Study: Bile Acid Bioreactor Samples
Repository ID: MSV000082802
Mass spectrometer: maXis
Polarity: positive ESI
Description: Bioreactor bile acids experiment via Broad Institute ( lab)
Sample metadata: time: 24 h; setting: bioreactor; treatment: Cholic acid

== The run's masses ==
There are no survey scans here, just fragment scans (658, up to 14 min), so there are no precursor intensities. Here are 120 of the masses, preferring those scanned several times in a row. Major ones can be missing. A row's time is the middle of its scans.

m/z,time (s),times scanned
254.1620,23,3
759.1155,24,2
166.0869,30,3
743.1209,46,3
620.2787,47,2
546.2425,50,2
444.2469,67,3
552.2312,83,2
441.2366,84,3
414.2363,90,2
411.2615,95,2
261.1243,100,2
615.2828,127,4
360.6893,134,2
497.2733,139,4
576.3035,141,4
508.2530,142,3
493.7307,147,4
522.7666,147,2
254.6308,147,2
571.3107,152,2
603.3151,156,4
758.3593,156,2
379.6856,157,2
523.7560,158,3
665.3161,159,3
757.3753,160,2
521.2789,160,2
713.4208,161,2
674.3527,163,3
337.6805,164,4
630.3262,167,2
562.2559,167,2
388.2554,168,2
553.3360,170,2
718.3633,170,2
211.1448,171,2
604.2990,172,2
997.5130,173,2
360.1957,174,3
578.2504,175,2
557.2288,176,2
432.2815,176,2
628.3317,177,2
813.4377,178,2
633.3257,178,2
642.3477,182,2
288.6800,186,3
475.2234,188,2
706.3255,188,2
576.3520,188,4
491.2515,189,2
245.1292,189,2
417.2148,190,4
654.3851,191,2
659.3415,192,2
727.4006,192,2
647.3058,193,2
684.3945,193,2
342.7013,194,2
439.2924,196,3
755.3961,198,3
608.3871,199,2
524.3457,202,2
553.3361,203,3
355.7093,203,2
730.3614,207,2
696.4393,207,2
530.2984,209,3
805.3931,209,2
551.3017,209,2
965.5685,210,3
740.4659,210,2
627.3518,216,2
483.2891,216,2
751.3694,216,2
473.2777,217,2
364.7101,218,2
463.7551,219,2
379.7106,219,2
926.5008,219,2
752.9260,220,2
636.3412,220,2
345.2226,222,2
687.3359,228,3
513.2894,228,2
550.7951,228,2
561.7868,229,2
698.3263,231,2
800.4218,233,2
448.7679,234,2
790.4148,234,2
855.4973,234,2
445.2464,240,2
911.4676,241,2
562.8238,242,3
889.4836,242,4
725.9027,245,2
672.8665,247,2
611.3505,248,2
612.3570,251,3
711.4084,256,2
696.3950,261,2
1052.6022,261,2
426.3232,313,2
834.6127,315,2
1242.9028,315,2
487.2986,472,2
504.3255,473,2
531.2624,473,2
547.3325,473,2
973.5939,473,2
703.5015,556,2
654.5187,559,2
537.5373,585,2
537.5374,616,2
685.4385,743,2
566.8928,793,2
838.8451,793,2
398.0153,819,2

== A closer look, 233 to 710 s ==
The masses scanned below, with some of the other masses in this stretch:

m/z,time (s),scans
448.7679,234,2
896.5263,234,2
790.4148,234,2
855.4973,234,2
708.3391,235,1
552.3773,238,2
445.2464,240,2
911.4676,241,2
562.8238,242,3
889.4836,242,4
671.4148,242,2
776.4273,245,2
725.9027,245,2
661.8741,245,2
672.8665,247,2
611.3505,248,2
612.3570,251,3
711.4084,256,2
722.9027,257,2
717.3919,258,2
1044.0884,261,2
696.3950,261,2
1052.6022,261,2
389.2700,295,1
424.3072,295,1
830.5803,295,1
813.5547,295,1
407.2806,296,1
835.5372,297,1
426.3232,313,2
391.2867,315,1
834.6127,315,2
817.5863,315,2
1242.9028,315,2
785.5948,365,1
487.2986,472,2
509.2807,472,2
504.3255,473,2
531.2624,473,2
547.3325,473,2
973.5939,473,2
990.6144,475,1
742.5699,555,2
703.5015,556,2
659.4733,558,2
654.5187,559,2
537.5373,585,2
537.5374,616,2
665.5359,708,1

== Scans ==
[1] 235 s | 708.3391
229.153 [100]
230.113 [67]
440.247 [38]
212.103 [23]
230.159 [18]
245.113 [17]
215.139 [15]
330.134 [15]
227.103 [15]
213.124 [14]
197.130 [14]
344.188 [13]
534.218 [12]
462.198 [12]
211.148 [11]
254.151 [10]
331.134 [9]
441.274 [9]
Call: Not annotated.

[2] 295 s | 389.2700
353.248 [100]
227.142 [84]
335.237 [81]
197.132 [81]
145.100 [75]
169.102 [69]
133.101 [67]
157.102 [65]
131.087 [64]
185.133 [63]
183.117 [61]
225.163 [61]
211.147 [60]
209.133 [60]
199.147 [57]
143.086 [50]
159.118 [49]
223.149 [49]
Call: Best ion formula, uncertain: C24H37O4+. Estimated probability 0.82.
Peak assignments: 131.087 C10H11+; 133.101 C10H13+; 143.086 C11H11+; 145.100 C11H13+; 157.102 C12H13+; 159.118 C12H15+; 169.102 C13H13+; 183.117 C14H15+; 185.133 C14H17+; 197.132 C15H17+; 199.147 C15H19+; 209.133 C16H17+; 211.147 C16H19+; 225.163 C17H21+; 227.142 C16H19O+; 335.237 C24H31O+ loss of 3 H2O; 353.248 C24H33O2+ loss of 2 H2O

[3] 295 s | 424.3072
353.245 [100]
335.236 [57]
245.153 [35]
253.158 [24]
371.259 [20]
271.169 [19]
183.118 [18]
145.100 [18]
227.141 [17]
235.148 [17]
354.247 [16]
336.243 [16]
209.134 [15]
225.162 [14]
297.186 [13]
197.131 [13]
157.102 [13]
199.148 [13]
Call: Tentatively 7-Ketodeoxycholic acid, CC(CCC(=O)O)C1CCC2C3C(=O)CC4CC(O)CCC4(C)C3CC(O)C12C (C24H38O5, [M+NH4]+). Estimated probability 0.65. Class: Steroids and steroid derivatives.
Candidates for C24H38O5 [M+NH4]+, with the chance of each: 7-Ketodeoxycholic acid, CC(CCC(=O)O)C1CCC2C3C(=O)CC4CC(O)CCC4(C)C3CC(O)C12C: 0.65; something else: 0.35
Peak assignments: 145.100 C11H13+; 157.102 C12H13+; 183.118 C14H15+; 197.131 C15H17+; 199.148 C15H19+; 209.134 C16H17+; 225.162 C17H21+; 227.141 C16H19O+; 335.236 C24H31O+; 353.245 C24H33O2+; 371.259 C24H35O3+ loss of 2 H2O + NH3

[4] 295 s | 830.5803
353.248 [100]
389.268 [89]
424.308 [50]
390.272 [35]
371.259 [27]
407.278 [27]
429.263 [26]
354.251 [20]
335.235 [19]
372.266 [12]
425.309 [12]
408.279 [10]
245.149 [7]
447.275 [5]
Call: Appears at about the same time as scan 3, and together they fit one molecule, C24H38O5, as [M+NH4]+ there and [2M+NH4]+ here. Without that clue: Tentatively 3-alpha-7-beta-12-keto, CC(CCC(=O)O)C1CCC2C3C(O)CC4CC(O)CCC4(C)C3CC(=O)C12C (C24H38O5, [2M+NH4]+). Another ion of the same compound would help confirm this. Estimated probability 0.69.
Peak assignments: 335.235 C24H31O+; 353.248 C24H33O2+; 371.259 C24H35O3+; 389.268 C24H37O4+; 407.278 C24H39O5+; 424.308 C24H42NO5+; 429.263 C26H37O5+; 447.275 C26H39O6+

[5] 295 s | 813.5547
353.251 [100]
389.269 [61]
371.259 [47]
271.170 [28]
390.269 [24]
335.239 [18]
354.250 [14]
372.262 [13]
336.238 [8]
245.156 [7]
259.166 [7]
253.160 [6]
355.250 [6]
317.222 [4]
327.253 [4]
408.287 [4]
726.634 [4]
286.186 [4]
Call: Appears at about the same time as scan 3, and together they fit one molecule, C24H38O5, as [M+NH4]+ there and [2M+H]+ here. That would make the ion C48H77O10+.
Peak assignments: 245.156 C16H21O2+; 253.160 C18H21O+; 259.166 C17H23O2+; 271.170 C18H23O2+; 327.253 C19H35O4+; 355.250 C20H35O5+; 371.259 C24H35O3+; 389.269 C24H37O4+

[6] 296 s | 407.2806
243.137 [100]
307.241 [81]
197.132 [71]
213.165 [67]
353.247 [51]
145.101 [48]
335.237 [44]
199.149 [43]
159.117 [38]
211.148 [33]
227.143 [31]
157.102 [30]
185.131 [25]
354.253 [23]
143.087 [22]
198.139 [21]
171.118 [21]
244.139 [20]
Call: Appears at about the same time as scan 3, and together they fit one molecule, C24H38O5, as [M+NH4]+ there and [M+H]+ here. From this scan alone: C24H38O5, [M+H]+: 3-alpha-7-beta-12-keto or an isomer (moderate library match). CC(CCC(=O)O)C1CCC2C3C(O)CC4CC(O)CCC4(C)C3CC(=O)C12C.
Peak assignments: 143.087 C11H11+; 145.101 C11H13+; 157.102 C12H13+; 159.117 C12H15+; 171.118 C13H15+; 185.131 C14H17+; 197.132 C15H17+; 199.149 C15H19+; 211.148 C16H19+; 213.165 C16H21+; 307.241 C23H31+; 335.237 C24H31O+; 353.247 C24H33O2+ loss of 3 H2O

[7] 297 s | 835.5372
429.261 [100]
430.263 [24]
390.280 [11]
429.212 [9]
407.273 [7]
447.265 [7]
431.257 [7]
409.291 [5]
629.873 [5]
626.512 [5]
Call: Elutes with scan 3, and together they fit one molecule, C24H38O5, as [M+NH4]+ there and [2M+Na]+ here. So this ion is probably C48H76NaO10+.

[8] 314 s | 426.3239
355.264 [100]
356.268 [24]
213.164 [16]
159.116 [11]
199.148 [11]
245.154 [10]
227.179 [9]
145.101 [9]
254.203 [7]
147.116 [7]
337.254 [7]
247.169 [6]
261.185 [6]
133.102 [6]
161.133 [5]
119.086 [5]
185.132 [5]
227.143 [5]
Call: Putatively cholic acid (C24H40O5, [M+NH4]+): CC(CCC(=O)O)C1CCC2C3C(O)CC4CC(O)CCC4(C)C3CC(O)C12C.
Peak assignments: 119.086 C9H11+; 133.102 C10H13+; 145.101 C11H13+; 147.116 C11H15+; 159.116 C12H15+; 161.133 C12H17+; 185.132 C14H17+; 199.148 C15H19+; 213.164 C16H21+; 227.143 C16H19O+; 227.179 C17H23+; 337.254 C24H33O+; 355.264 C24H35O2+

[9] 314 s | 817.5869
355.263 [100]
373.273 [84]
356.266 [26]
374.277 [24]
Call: Comes out with scan 8, and together they fit one molecule, C24H40O5, as [M+NH4]+ there and [2M+H]+ here. The ion is then C48H81O10+.
Peak assignments: 355.263 C24H35O2+; 373.273 C24H37O3+

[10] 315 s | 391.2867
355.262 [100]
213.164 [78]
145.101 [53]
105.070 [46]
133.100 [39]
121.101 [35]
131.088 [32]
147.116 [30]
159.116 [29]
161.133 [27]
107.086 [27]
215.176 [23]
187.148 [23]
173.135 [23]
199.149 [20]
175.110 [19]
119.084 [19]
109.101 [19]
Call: Appears at about the same time as scan 8, and together they fit one molecule, C24H40O5, as [M+NH4]+ there and [M+H-H2O]+ here. The ion is then C24H39O4+.
Peak assignments: 105.070 C8H9+; 107.086 C8H11+; 109.101 C8H13+; 119.084 C9H11+; 121.101 C9H13+; 133.100 C10H13+; 145.101 C11H13+; 147.116 C11H15+; 159.116 C12H15+; 161.133 C12H17+; 175.110 C12H15O+; 187.148 C14H19+; 199.149 C15H19+; 213.164 C16H21+; 355.262 C24H35O2+ loss of 2 H2O

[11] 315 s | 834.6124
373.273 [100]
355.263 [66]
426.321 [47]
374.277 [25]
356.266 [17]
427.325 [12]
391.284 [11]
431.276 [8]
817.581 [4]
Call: Comes out with scan 8, and the two masses fit one molecule, C24H40O5, as [M+NH4]+ there and [2M+NH4]+ here. The ion is then C48H84NO10+.
Peak assignments: 355.263 C24H35O2+; 373.273 C24H37O3+; 391.284 C24H39O4+; 817.581 C48H81O10+ loss of NH3

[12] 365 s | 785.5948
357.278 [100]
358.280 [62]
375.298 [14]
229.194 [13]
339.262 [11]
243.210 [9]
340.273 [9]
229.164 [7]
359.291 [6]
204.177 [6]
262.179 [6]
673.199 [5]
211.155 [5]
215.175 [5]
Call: Best ion formula, uncertain: C48H81O8+. Estimated probability 0.88.
Peak assignments: 229.194 C17H25+; 243.210 C18H27+; 357.278 C24H37O2+; 359.291 C24H39O2+

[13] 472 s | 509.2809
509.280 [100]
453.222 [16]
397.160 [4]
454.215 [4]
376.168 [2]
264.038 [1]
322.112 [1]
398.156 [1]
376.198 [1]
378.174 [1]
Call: Best ion formula, uncertain: C29H43NaO4P+. Another ion of the same compound would help confirm this.

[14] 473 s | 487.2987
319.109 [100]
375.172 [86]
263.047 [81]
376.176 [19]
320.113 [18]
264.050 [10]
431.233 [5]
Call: Tentatively CC(C)(C)c1cc2c(c(C(C)(C)C)c1)OP(=O)(O)Oc1c(cc(C(C)(C)C)cc1C(C)(C)C)C2 (C29H43O4P, [M+H]+). Estimated probability 0.58.
Candidates for C29H43O4P [M+H]+, with the chance of each: CC(C)(C)c1cc2c(c(C(C)(C)C)c1)OP(=O)(O)Oc1c(cc(C(C)(C)C)cc1C(C)(C)C)C2: 0.58; something else: 0.42
Peak assignments: 319.109 C17H20O4P+; 375.172 C21H28O4P+; 431.233 C25H36O4P+ loss of C4H8

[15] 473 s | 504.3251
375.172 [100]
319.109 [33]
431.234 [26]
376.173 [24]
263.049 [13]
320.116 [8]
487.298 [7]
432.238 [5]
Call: Elutes with scan 14, and together they fit one molecule, C29H43O4P, as [M+H]+ there and [M+NH4]+ here. The ion is then C29H47NO4P+.
Candidates for C29H43O4P [M+NH4]+, with the chance of each: CC(C)(C)c1cc2c(c(C(C)(C)C)c1)OP(=O)(O)Oc1c(cc(C(C)(C)C)cc1C(C)(C)C)C2: 0.49; something else: 0.51
Peak assignments: 319.109 C17H20O4P+; 375.172 C21H28O4P+; 431.234 C25H36O4P+ loss of C4H11N; 487.298 C29H44O4P+ loss of NH3

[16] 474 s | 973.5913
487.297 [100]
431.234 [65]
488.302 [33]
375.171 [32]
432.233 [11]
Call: Elutes with scan 14, and the two masses fit one molecule, C29H43O4P, as [M+H]+ there and [2M+H]+ here. So this ion is probably C58H87O8P2+.

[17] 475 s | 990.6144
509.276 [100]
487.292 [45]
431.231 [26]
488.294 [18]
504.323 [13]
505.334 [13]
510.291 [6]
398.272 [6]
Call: Appears at about the same time as scan 14, and the two masses fit one molecule, C29H43O4P, as [M+H]+ there and [2M+NH4]+ here. Tentatively CC(C)(C)c1cc2c(c(C(C)(C)C)c1)OP(=O)(O)Oc1c(cc(C(C)(C)C)cc1C(C)(C)C)C2 (C29H43O4P, [2M+NH4]+). Another ion of the same compound would help confirm this. Estimated probability 0.57.

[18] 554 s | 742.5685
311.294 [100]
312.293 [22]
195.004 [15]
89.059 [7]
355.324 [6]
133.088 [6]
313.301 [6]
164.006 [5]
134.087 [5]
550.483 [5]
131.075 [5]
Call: Ion formula C38H80NO12+; adduct and structure open. Estimated probability 0.99.
Peak assignments: 89.059 C4H9O2+; 311.294 C20H39O2+; 312.293 C19H38NO2+

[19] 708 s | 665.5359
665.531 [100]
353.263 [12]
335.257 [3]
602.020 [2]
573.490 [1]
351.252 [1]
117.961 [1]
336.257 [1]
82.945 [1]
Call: Ion C38H74NaO7+, likely [M+Na]+ of C38H74O7; structure open. A better scan would help confirm this. Estimated probability 0.83.
Peak assignments: 353.263 C19H38NaO4+; 665.531 C38H74NaO7+ (precursor)

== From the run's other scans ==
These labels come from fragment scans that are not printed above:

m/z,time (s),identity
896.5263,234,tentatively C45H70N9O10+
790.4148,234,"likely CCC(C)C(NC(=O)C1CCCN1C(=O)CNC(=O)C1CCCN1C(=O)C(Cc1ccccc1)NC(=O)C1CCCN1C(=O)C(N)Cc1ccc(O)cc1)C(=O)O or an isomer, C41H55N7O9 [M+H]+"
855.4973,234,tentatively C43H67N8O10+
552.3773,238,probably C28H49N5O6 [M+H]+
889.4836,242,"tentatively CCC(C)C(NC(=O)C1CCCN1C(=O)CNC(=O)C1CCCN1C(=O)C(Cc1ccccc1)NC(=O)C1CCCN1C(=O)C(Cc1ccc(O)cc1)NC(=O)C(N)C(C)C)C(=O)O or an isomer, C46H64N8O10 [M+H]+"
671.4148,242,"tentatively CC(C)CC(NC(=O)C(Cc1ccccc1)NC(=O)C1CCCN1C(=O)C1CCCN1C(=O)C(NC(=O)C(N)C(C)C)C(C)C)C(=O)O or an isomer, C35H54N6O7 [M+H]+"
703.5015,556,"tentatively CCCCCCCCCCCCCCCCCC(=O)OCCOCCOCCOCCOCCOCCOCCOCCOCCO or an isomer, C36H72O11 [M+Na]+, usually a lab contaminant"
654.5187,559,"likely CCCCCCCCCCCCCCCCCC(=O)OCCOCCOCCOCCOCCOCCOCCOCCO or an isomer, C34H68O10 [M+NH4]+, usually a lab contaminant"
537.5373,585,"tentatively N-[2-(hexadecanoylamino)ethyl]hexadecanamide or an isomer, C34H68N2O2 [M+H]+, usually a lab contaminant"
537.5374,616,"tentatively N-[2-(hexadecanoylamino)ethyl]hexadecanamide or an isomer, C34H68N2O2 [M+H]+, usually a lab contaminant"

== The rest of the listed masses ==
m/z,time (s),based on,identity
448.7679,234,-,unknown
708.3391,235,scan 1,unknown
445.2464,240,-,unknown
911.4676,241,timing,probably [M+Na]+ of the molecule that gives 889.4836 (C46H64N8O10)
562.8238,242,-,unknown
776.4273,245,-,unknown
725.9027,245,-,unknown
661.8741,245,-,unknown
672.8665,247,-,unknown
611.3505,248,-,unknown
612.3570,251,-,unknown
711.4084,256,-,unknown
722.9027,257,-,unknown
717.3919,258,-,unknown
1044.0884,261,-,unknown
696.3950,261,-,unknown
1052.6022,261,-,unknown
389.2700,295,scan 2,tentatively C24H37O4+
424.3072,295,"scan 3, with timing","tentatively 7-Ketodeoxycholic acid, C24H38O5 [M+NH4]+, though it may just be [M+NH4]+ of the molecule that gives 407.2806 (tentatively 3-alpha-7-beta-12-keto or an isomer)"
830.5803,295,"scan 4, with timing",probably [2M+NH4]+ of the molecule that gives 407.2806 (tentatively 3-alpha-7-beta-12-keto or an isomer)
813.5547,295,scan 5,C48H77O10+
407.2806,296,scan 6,"tentatively 3-alpha-7-beta-12-keto or an isomer, C24H38O5 [M+H]+"
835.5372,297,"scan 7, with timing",probably [2M+Na]+ of the molecule that gives 407.2806 (tentatively 3-alpha-7-beta-12-keto or an isomer)
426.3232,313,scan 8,"putatively cholic acid, C24H40O5 [M+NH4]+"
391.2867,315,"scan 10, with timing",probably [M+H-H2O]+ of the molecule that gives 426.3232 (putatively cholic acid)
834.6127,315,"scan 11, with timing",probably [2M+NH4]+ of the molecule that gives 426.3232 (putatively cholic acid)
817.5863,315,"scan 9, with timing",probably [2M+H]+ of the molecule that gives 426.3232 (putatively cholic acid)
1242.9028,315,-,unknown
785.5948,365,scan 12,tentatively C48H81O8+
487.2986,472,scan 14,"tentatively CC(C)(C)c1cc2c(c(C(C)(C)C)c1)OP(=O)(O)Oc1c(cc(C(C)(C)C)cc1C(C)(C)C)C2, C29H43O4P [M+H]+, usually a lab contaminant"
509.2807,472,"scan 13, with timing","probably [M+Na]+ of the molecule that gives 487.2986 (C29H43O4P), usually a lab contaminant"
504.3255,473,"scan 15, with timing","probably [M+NH4]+ of the molecule that gives 487.2986 (C29H43O4P), usually a lab contaminant"
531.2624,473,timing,"probably [M+2Na-H]+ of the molecule that gives 487.2986 (C29H43O4P), usually a lab contaminant"
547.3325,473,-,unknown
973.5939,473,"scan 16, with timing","probably [2M+H]+ of the molecule that gives 487.2986 (C29H43O4P), usually a lab contaminant"
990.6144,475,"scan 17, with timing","probably [2M+NH4]+ of the molecule that gives 487.2986 (C29H43O4P), usually a lab contaminant"
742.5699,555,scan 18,C38H80NO12+
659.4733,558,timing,"probably [M+Na]+ of the molecule that gives 654.5187 (C34H68O10), usually a lab contaminant"
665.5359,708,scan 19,probably C38H74O7 [M+Na]+

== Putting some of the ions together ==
- At 242 s, 2 masses probably come from one molecule, tentatively CCC(C)C(NC(=O)C1CCCN1C(=O)CNC(=O)C1CCCN1C(=O)C(Cc1ccccc1)NC(=O)C1CCCN1C(=O)C(Cc1ccc(O)cc1)NC(=O)C(N)C(C)C)C(=O)O or an isomer (C46H64N8O10): 889.4836 [M+H]+ and 911.4676 [M+Na]+.
- At 296 s, 3 masses probably come from one molecule, tentatively 3-alpha-7-beta-12-keto or an isomer (C24H38O5): 407.2806 [M+H]+, 835.5372 [2M+Na]+ and 830.5803 [2M+NH4]+.
- At 313 s, 4 masses probably come from one molecule, putatively cholic acid (C24H40O5): 426.3232 [M+NH4]+, 391.2867 [M+H-H2O]+, 817.5863 [2M+H]+ and 834.6127 [2M+NH4]+.
- At 472 s, 6 masses probably come from one molecule, tentatively CC(C)(C)c1cc2c(c(C(C)(C)C)c1)OP(=O)(O)Oc1c(cc(C(C)(C)C)cc1C(C)(C)C)C2 (C29H43O4P), usually a lab contaminant: 487.2986 [M+H]+, 509.2807 [M+Na]+, 504.3255 [M+NH4]+, 531.2624 [M+2Na-H]+, 973.5939 [2M+H]+ and 990.6144 [2M+NH4]+.
- At 559 s, 2 masses probably come from one molecule, likely CCCCCCCCCCCCCCCCCC(=O)OCCOCCOCCOCCOCCOCCOCCOCCO or an isomer (C34H68O10), usually a lab contaminant: 654.5187 [M+NH4]+ and 659.4733 [M+Na]+.